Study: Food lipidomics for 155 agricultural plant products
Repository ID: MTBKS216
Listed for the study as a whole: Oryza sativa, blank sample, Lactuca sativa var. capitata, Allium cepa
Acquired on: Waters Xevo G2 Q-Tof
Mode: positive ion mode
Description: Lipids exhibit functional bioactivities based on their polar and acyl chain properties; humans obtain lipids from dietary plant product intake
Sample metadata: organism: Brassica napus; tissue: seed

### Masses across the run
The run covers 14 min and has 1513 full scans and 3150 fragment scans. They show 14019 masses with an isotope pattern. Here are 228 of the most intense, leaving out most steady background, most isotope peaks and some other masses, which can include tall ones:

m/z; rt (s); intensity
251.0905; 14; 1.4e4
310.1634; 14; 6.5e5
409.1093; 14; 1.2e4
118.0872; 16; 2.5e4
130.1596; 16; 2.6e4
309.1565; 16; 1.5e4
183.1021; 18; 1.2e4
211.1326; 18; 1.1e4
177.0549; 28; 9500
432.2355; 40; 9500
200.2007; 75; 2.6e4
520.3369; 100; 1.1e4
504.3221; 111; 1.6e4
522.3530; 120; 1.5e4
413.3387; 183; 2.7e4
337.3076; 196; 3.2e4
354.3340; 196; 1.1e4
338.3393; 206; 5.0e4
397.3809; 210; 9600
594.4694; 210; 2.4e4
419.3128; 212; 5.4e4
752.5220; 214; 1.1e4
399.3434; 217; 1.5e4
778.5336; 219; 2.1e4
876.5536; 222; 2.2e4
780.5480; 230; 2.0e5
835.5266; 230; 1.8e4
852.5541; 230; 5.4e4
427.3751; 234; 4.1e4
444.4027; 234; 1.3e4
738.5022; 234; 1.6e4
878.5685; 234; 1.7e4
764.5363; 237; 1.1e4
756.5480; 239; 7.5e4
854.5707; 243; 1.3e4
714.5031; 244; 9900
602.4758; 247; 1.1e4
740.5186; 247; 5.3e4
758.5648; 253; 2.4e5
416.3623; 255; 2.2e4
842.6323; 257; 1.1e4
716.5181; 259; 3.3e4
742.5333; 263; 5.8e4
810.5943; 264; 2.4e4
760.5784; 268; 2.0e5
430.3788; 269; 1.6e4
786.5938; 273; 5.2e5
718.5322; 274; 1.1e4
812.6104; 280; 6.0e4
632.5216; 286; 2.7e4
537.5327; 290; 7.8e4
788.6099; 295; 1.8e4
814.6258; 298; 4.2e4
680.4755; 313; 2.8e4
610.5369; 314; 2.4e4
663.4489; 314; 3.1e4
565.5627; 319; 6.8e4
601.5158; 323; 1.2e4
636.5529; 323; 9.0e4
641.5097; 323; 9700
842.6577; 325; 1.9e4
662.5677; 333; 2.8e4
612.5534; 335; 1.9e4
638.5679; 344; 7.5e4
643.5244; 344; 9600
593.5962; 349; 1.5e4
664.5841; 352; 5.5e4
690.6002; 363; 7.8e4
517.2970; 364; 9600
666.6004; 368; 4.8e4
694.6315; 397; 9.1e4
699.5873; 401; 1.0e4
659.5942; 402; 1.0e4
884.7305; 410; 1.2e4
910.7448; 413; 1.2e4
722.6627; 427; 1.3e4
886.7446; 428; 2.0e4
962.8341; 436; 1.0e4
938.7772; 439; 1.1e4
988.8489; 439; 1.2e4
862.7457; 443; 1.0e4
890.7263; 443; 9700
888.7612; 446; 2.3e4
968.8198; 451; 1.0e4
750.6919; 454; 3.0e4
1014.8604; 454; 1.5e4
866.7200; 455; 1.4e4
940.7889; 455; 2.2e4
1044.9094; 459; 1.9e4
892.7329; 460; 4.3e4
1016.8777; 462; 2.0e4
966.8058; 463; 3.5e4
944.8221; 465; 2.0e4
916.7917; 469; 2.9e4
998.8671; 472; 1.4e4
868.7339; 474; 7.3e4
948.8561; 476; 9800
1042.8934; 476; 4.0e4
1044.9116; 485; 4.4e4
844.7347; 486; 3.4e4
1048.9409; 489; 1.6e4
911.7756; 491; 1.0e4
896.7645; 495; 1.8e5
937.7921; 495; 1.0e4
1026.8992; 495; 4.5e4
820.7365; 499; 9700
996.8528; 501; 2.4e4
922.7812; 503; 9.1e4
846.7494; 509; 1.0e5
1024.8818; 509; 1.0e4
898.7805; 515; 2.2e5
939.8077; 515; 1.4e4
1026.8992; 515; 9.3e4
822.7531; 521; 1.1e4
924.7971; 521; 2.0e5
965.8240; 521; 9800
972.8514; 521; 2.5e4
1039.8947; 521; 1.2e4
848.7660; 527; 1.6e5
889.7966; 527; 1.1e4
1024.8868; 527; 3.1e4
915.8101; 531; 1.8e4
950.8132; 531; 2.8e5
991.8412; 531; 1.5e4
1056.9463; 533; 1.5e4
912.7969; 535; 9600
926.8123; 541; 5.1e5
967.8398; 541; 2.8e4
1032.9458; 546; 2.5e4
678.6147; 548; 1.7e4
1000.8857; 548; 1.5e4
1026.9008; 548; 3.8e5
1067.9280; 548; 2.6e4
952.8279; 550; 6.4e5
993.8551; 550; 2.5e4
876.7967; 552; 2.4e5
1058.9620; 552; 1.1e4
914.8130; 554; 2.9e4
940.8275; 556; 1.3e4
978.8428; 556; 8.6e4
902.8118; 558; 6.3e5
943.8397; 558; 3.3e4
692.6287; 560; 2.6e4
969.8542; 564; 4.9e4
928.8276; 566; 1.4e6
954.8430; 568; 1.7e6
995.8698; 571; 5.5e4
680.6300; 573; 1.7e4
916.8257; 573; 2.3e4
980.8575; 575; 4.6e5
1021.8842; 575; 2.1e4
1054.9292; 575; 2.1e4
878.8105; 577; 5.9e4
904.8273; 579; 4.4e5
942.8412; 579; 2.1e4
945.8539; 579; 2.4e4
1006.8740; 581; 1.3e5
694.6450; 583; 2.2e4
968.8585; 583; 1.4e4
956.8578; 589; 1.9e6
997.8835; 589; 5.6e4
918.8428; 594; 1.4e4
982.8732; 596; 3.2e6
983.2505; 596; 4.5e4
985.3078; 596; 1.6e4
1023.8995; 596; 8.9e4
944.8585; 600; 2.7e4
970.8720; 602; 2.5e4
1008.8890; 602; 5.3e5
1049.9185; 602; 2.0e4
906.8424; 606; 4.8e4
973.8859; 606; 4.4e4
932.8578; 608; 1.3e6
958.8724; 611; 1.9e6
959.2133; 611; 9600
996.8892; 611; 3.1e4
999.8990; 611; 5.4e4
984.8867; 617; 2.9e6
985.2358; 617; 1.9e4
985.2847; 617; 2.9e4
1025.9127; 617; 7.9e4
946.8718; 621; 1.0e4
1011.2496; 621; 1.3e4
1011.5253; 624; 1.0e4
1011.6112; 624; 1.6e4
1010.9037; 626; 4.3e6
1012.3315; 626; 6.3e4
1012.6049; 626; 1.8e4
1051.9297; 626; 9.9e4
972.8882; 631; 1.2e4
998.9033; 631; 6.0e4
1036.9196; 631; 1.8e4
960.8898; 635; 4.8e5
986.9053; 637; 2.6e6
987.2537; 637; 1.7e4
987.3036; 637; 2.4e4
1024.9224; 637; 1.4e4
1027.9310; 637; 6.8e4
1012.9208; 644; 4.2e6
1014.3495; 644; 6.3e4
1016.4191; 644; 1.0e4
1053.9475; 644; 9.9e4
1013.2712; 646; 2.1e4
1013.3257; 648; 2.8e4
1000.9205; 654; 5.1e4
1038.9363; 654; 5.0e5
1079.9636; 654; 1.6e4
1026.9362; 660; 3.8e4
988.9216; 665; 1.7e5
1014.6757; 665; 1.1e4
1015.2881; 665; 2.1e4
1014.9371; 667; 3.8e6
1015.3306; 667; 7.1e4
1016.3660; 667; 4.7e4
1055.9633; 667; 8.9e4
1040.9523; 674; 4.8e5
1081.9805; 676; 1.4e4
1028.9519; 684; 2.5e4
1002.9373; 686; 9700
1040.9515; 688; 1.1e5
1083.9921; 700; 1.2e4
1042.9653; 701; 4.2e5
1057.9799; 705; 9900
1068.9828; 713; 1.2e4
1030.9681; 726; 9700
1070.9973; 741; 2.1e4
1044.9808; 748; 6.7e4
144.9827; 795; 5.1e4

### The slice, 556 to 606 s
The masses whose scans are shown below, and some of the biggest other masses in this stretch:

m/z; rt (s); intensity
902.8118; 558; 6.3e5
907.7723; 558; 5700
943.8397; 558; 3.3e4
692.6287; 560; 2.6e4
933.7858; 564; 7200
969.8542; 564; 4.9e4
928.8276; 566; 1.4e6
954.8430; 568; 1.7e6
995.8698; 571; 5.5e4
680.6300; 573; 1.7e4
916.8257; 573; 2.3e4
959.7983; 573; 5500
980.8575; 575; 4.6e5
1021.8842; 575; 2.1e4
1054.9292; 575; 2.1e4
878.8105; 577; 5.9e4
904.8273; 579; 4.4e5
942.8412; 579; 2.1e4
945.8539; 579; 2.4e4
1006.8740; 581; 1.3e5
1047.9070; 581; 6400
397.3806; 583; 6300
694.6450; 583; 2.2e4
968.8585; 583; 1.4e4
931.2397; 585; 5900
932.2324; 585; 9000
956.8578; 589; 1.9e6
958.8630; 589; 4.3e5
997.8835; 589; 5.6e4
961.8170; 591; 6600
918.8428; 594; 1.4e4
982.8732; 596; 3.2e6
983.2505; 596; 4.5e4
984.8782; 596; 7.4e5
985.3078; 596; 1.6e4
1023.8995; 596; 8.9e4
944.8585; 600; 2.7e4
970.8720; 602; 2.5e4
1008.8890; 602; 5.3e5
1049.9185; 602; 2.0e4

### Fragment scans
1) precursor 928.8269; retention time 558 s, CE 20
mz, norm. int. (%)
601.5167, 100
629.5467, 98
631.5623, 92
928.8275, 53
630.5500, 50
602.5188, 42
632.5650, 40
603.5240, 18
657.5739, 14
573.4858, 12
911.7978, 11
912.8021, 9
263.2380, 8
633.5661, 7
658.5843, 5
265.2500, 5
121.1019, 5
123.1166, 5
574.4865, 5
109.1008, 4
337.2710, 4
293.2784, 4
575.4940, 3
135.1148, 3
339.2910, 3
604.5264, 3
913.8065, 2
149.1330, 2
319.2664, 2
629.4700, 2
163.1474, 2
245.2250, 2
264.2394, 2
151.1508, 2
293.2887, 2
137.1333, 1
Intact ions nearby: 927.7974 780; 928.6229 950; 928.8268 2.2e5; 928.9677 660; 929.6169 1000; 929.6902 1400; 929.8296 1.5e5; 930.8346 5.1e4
Lipid: TG 56:4 (C59H106O6, [M+NH4]+). Sum composition; the individual chains are not resolved.
Fragment ions: 109.1008 C8H13+; 121.1019 C9H13+; 123.1166 C9H15+; 263.2380 C18H31O+; 573.4858 C37H65O4+; 601.5167 C39H69O4+; 912.8021 C58H106NO6+ (CH4 lost); 928.8275 C59H110NO6+ (precursor)

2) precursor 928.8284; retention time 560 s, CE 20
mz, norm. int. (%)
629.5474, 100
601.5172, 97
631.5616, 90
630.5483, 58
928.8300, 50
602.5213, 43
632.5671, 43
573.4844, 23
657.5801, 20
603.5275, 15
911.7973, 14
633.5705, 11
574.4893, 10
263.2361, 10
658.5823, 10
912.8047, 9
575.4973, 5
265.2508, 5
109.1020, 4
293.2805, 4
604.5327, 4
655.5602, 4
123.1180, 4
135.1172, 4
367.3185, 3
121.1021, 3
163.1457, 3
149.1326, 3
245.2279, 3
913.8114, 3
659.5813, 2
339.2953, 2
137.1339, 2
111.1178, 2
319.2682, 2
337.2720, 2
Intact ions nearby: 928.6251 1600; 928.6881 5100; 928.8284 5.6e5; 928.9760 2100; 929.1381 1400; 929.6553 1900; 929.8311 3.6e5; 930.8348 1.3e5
The ion is C59H110NO6+. Class: Glycerolipids.
Fragment ions: 109.1020 C8H13+; 263.2361 C18H31O+; 601.5172 C39H69O4+; 629.5474 C41H73O4+; 630.5483 C40H72NO4+; 657.5801 C43H77O4+; 912.8047 C58H106NO6+ (CH4 lost); 928.8300 C59H110NO6+ (precursor)

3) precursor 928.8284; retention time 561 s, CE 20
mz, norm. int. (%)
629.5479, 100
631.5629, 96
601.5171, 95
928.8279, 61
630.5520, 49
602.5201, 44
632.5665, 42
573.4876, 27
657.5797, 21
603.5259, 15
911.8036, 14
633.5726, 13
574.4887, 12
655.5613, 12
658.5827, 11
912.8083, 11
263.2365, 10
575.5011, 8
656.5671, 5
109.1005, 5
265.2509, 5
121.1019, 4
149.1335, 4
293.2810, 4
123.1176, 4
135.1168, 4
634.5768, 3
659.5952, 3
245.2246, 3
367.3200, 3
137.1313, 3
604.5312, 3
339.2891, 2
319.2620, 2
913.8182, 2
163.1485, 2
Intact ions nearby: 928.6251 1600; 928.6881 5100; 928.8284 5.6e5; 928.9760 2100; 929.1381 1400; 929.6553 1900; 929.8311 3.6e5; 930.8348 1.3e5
[M+NH4]+ of TG 56:4, C59H106O6 (rule-based lipid annotation).
Fragment ions: 109.1005 C8H13+; 121.1019 C9H13+; 149.1335 C11H17+; 263.2365 C18H31O+; 573.4876 C37H65O4+; 575.5011 C37H67O4+; 601.5171 C39H69O4+; 629.5479 C41H73O4+; 631.5629 C41H75O4+; 657.5797 C43H77O4+; 911.8036 C59H107O6+ (NH3 lost); 928.8279 C59H110NO6+ (precursor)

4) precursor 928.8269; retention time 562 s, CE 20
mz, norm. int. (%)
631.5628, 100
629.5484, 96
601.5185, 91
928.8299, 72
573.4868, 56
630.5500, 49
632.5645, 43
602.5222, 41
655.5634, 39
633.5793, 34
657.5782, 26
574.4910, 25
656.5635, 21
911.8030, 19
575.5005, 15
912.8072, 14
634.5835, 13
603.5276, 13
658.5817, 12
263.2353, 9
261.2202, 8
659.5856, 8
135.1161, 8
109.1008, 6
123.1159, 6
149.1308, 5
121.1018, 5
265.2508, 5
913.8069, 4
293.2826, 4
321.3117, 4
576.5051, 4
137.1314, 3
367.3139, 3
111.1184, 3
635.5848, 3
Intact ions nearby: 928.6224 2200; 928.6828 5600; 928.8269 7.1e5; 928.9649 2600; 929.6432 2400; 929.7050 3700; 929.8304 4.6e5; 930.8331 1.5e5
The ion is C59H110NO6+. Class: Glycerolipids.
Fragment ions: 109.1008 C8H13+; 121.1018 C9H13+; 123.1159 C9H15+; 135.1161 C10H15+; 261.2202 C18H29O+; 573.4868 C37H65O4+; 575.5005 C37H67O4+; 601.5185 C39H69O4+; 629.5484 C41H73O4+; 631.5628 C41H75O4+; 633.5793 C41H77O4+; 655.5634 C43H75O4+; 656.5635 C42H74NO4+; 911.8030 C59H107O6+ (NH3 lost); 928.8299 C59H110NO6+ (precursor)

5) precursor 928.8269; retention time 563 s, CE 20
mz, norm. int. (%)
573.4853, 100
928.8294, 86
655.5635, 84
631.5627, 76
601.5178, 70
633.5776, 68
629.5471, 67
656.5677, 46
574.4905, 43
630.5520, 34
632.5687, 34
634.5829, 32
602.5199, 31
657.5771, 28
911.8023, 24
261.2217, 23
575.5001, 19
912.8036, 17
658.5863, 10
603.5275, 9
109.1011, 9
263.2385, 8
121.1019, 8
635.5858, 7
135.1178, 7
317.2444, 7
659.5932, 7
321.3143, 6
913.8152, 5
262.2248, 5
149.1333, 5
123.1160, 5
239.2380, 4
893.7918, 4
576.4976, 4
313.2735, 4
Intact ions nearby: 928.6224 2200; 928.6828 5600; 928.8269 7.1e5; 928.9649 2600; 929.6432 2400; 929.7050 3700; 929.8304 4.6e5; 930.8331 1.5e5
triacylglycerol; TG 56:4; C59H106O6; [M+NH4]+.
Fragment ions: 109.1011 C8H13+; 121.1019 C9H13+; 123.1160 C9H15+; 135.1178 C10H15+; 149.1333 C11H17+; 239.2380 C16H31O+; 261.2217 C18H29O+; 321.3143 C22H41O+; 573.4853 C37H65O4+; 601.5178 C39H69O4+; 631.5627 C41H75O4+; 655.5635 C43H75O4+; 893.7918 C59H105O5+ (H2O + NH3 lost); 911.8023 C59H107O6+ (NH3 lost); 912.8036 C58H106NO6+ (CH4 lost); 928.8294 C59H110NO6+ (precursor)

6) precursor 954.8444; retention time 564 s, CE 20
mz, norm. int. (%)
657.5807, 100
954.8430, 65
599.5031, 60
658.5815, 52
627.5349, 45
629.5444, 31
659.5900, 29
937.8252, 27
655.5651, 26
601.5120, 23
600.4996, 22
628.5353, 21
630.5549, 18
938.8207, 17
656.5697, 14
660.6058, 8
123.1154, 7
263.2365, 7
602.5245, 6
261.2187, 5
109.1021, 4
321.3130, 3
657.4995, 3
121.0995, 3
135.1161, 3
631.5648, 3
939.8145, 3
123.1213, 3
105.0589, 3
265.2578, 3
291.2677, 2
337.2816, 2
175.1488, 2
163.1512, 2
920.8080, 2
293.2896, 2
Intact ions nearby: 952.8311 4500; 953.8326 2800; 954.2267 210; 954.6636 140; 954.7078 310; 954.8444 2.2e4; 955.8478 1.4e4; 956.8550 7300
The ion is C61H112NO6+. Class: Glycerolipids.
Fragment ions: 263.2365 C18H31O+; 599.5031 C39H67O4+; 600.4996 C38H66NO4+; 627.5349 C41H71O4+; 630.5549 C41H74O4+•; 655.5651 C43H75O4+; 657.5807 C43H77O4+; 937.8252 C61H109O6+ (NH3 lost); 938.8207 C60H108NO6+ (CH4 lost); 954.8430 C61H112NO6+ (precursor)

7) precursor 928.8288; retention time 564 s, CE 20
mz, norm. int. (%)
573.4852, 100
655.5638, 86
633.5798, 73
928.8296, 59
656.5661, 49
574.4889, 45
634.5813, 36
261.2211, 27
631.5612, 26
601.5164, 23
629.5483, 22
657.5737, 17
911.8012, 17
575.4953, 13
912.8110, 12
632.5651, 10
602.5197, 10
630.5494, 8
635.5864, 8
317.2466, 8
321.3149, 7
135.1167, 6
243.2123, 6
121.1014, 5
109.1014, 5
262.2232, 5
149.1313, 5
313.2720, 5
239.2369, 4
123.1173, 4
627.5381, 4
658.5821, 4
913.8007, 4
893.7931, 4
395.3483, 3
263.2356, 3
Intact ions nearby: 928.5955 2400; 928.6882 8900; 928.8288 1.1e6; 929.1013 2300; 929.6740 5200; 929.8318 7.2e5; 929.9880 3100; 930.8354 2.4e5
Lipid: TG 56:4 (C59H106O6, [M+NH4]+). Sum composition; the individual chains are not resolved.
Fragment ions: 109.1014 C8H13+; 121.1014 C9H13+; 123.1173 C9H15+; 135.1167 C10H15+; 239.2369 C16H31O+; 261.2211 C18H29O+; 317.2466 C21H33O2+; 321.3149 C22H41O+; 573.4852 C37H65O4+; 601.5164 C39H69O4+; 629.5483 C41H73O4+; 633.5798 C41H77O4+; 655.5638 C43H75O4+; 912.8110 C59H108O6+•; 928.8296 C59H110NO6+ (precursor)

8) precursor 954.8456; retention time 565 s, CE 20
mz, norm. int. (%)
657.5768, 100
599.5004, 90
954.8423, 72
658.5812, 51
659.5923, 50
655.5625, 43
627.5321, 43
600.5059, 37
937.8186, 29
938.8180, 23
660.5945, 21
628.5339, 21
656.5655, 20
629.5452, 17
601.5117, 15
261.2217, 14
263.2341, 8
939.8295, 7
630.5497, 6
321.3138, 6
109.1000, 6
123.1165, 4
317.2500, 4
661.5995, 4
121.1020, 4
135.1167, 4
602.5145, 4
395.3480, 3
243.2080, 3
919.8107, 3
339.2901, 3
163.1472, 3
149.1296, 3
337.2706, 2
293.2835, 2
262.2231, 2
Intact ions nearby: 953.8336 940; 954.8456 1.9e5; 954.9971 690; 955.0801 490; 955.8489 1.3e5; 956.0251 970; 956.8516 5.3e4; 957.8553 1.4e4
Level 4: C61H112NO6+.
Fragment ions: 123.1165 C9H15+; 261.2217 C18H29O+; 321.3138 C22H41O+; 599.5004 C39H67O4+; 627.5321 C41H71O4+; 937.8186 C61H109O6+ (NH3 lost); 938.8180 C60H108NO6+ (CH4 lost); 954.8423 C61H112NO6+ (precursor)

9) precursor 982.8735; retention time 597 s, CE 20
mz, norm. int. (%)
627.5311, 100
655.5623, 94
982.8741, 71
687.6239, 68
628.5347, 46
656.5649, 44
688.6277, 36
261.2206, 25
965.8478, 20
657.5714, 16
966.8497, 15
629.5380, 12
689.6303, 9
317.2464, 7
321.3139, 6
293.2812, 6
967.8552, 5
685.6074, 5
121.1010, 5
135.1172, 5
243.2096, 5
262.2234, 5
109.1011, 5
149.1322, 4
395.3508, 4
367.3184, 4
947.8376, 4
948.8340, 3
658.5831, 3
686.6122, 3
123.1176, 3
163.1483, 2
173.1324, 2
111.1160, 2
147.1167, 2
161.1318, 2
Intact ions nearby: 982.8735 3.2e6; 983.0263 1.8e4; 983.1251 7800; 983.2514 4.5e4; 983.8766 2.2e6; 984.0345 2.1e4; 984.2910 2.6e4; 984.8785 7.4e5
Level 3: TG 60:5 | C63H112O6 | [M+NH4]+.
Fragment ions: 109.1011 C8H13+; 121.1010 C9H13+; 135.1172 C10H15+; 149.1322 C11H17+; 243.2096 C18H27+; 261.2206 C18H29O+; 317.2464 C21H33O2+; 321.3139 C22H41O+; 657.5714 C42H75NO4+•; 966.8497 C62H112NO6+ (CH4 lost); 982.8741 C63H116NO6+ (precursor)

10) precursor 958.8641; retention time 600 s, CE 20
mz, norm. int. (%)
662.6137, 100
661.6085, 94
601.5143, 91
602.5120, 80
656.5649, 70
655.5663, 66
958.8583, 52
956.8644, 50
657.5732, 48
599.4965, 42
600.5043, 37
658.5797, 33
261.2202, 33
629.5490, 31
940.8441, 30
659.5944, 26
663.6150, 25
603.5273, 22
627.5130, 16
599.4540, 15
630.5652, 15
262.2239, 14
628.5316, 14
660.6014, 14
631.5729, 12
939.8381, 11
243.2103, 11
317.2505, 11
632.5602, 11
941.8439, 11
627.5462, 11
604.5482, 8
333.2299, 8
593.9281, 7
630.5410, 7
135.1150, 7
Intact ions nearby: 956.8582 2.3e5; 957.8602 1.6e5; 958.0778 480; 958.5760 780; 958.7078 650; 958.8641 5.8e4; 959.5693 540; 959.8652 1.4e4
The ion is C61H114NO6+. The selected precursor is its M+2 isotope peak.

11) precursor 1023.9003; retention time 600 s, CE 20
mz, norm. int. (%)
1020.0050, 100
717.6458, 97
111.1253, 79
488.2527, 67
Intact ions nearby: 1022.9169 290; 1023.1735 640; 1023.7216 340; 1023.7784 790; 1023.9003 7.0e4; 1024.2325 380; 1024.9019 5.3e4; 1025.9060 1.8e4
Ion formula probably C65H119N2O6+. Another ion of the same compound would help confirm this.

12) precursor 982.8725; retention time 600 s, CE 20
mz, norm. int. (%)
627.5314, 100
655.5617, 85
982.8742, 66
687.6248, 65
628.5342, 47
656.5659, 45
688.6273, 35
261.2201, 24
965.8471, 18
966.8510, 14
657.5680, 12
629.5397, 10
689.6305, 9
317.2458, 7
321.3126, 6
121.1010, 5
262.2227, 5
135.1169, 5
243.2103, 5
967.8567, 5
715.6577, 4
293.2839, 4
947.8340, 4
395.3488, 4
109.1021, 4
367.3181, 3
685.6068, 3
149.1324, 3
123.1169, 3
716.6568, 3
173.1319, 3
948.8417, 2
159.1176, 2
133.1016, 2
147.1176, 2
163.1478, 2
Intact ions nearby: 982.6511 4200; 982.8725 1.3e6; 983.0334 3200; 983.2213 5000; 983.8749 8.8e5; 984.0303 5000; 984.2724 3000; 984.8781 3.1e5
The ion is C63H116NO6+.

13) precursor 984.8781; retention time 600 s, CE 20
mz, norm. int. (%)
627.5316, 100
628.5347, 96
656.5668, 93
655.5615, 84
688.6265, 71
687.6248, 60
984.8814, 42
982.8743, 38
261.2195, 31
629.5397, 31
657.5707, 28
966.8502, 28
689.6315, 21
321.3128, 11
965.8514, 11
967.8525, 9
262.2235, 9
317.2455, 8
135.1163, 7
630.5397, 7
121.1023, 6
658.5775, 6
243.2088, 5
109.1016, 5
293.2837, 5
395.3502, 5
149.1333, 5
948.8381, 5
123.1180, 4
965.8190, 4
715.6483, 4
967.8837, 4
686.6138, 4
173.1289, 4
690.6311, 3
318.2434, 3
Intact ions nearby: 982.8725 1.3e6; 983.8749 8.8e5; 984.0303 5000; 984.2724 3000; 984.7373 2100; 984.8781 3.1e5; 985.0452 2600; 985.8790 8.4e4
The ion is C63H116NO6+. The selected precursor is its M+2 isotope peak.

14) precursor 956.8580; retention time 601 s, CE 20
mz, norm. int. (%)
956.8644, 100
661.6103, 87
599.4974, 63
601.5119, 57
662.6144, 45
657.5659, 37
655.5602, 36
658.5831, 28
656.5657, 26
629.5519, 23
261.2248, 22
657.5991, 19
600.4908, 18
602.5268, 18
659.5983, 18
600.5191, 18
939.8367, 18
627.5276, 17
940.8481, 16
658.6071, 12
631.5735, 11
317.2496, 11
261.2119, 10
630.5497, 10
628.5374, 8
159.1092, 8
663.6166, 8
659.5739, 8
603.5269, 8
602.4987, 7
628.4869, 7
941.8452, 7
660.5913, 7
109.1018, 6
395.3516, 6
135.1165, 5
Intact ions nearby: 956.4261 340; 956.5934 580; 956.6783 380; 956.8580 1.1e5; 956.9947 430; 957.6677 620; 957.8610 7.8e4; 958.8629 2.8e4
The ion is C61H114NO6+. A better scan would help confirm this.

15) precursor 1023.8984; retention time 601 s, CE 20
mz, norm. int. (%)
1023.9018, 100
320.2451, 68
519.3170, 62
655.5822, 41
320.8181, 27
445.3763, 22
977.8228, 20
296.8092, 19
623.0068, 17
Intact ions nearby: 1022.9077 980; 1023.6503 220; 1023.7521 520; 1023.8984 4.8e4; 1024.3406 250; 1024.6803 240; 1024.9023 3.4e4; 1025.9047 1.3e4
The ion is C65H119N2O6+. Another ion of the same compound would help confirm this.

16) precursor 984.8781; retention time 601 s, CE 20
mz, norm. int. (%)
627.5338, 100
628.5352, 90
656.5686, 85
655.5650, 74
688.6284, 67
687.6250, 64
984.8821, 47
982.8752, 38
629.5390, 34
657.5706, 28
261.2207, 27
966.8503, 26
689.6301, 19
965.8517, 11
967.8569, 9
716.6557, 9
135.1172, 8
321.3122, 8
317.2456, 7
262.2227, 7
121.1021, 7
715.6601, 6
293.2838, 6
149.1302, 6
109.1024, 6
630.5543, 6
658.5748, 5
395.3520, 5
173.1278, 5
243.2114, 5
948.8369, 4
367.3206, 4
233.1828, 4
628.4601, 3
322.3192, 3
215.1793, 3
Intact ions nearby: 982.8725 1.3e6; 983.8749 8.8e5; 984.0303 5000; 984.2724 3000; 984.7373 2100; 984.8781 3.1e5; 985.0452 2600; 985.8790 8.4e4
The ion is C63H116NO6+. The selected precursor is its M+2 isotope peak.

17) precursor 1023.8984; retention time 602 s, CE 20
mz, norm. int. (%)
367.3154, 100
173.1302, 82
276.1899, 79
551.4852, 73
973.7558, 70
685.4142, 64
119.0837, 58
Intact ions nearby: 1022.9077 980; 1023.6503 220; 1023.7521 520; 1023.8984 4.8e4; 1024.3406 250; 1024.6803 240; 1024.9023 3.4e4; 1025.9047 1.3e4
The ion is C65H119N2O6+. Another ion of the same compound would help confirm this.

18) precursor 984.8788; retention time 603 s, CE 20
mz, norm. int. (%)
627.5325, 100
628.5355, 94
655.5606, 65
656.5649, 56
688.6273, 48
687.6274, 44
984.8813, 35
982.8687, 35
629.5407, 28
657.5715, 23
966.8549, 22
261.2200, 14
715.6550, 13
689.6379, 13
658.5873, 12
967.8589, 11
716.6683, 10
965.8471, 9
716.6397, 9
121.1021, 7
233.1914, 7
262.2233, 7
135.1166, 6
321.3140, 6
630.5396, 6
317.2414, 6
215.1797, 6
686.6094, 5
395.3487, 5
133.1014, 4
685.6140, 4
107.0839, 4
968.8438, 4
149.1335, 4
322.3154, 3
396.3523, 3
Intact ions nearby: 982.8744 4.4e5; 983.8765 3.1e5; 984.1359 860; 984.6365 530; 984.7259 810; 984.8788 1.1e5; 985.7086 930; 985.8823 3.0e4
The ion is C63H116NO6+. The selected precursor is its M+2 isotope peak.

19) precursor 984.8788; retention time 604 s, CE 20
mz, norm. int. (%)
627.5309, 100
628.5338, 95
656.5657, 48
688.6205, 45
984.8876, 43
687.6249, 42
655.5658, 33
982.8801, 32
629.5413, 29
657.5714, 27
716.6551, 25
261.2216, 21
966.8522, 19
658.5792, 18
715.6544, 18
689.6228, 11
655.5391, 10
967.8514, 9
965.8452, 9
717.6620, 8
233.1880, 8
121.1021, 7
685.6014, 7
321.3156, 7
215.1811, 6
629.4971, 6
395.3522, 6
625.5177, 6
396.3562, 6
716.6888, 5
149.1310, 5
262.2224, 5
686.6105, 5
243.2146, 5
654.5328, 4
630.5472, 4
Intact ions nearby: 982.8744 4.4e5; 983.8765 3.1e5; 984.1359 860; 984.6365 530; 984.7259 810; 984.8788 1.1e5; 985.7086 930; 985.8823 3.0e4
The ion is C63H116NO6+. The selected precursor is its M+2 isotope peak.

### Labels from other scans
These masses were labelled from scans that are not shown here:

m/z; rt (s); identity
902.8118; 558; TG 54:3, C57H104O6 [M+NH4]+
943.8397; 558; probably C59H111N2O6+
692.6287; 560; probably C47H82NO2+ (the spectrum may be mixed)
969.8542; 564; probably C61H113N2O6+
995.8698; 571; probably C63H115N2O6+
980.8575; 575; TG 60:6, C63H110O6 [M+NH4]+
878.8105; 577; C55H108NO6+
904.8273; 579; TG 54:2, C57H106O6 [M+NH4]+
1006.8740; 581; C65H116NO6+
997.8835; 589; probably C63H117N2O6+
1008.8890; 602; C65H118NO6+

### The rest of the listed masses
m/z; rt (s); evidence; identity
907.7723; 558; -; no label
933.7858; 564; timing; probably [M+Na]+ of the molecule that gives 928.8276 (TG 56:4)
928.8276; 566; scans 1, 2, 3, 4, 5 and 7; TG 56:4, C59H106O6 [M+NH4]+
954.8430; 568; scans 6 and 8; C61H112NO6+
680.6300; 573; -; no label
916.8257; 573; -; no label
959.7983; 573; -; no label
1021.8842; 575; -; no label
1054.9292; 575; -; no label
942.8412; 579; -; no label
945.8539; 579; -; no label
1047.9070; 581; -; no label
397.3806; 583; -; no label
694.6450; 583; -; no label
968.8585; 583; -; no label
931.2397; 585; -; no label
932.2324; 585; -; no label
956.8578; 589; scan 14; probably C61H114NO6+
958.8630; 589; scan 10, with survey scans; probably an isotope peak of 956.8578
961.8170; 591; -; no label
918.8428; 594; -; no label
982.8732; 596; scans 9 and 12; TG 60:5, C63H112O6 [M+NH4]+
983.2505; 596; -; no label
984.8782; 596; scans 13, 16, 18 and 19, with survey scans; probably an isotope peak of 982.8732
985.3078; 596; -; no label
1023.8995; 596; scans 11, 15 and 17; tentatively C65H119N2O6+
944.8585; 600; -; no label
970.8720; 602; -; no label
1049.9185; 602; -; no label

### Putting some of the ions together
- At 566 s, 2 masses probably come from one molecule, TG 56:4 (C59H106O6): 928.8276 [M+NH4]+ and 933.7858 [M+Na]+.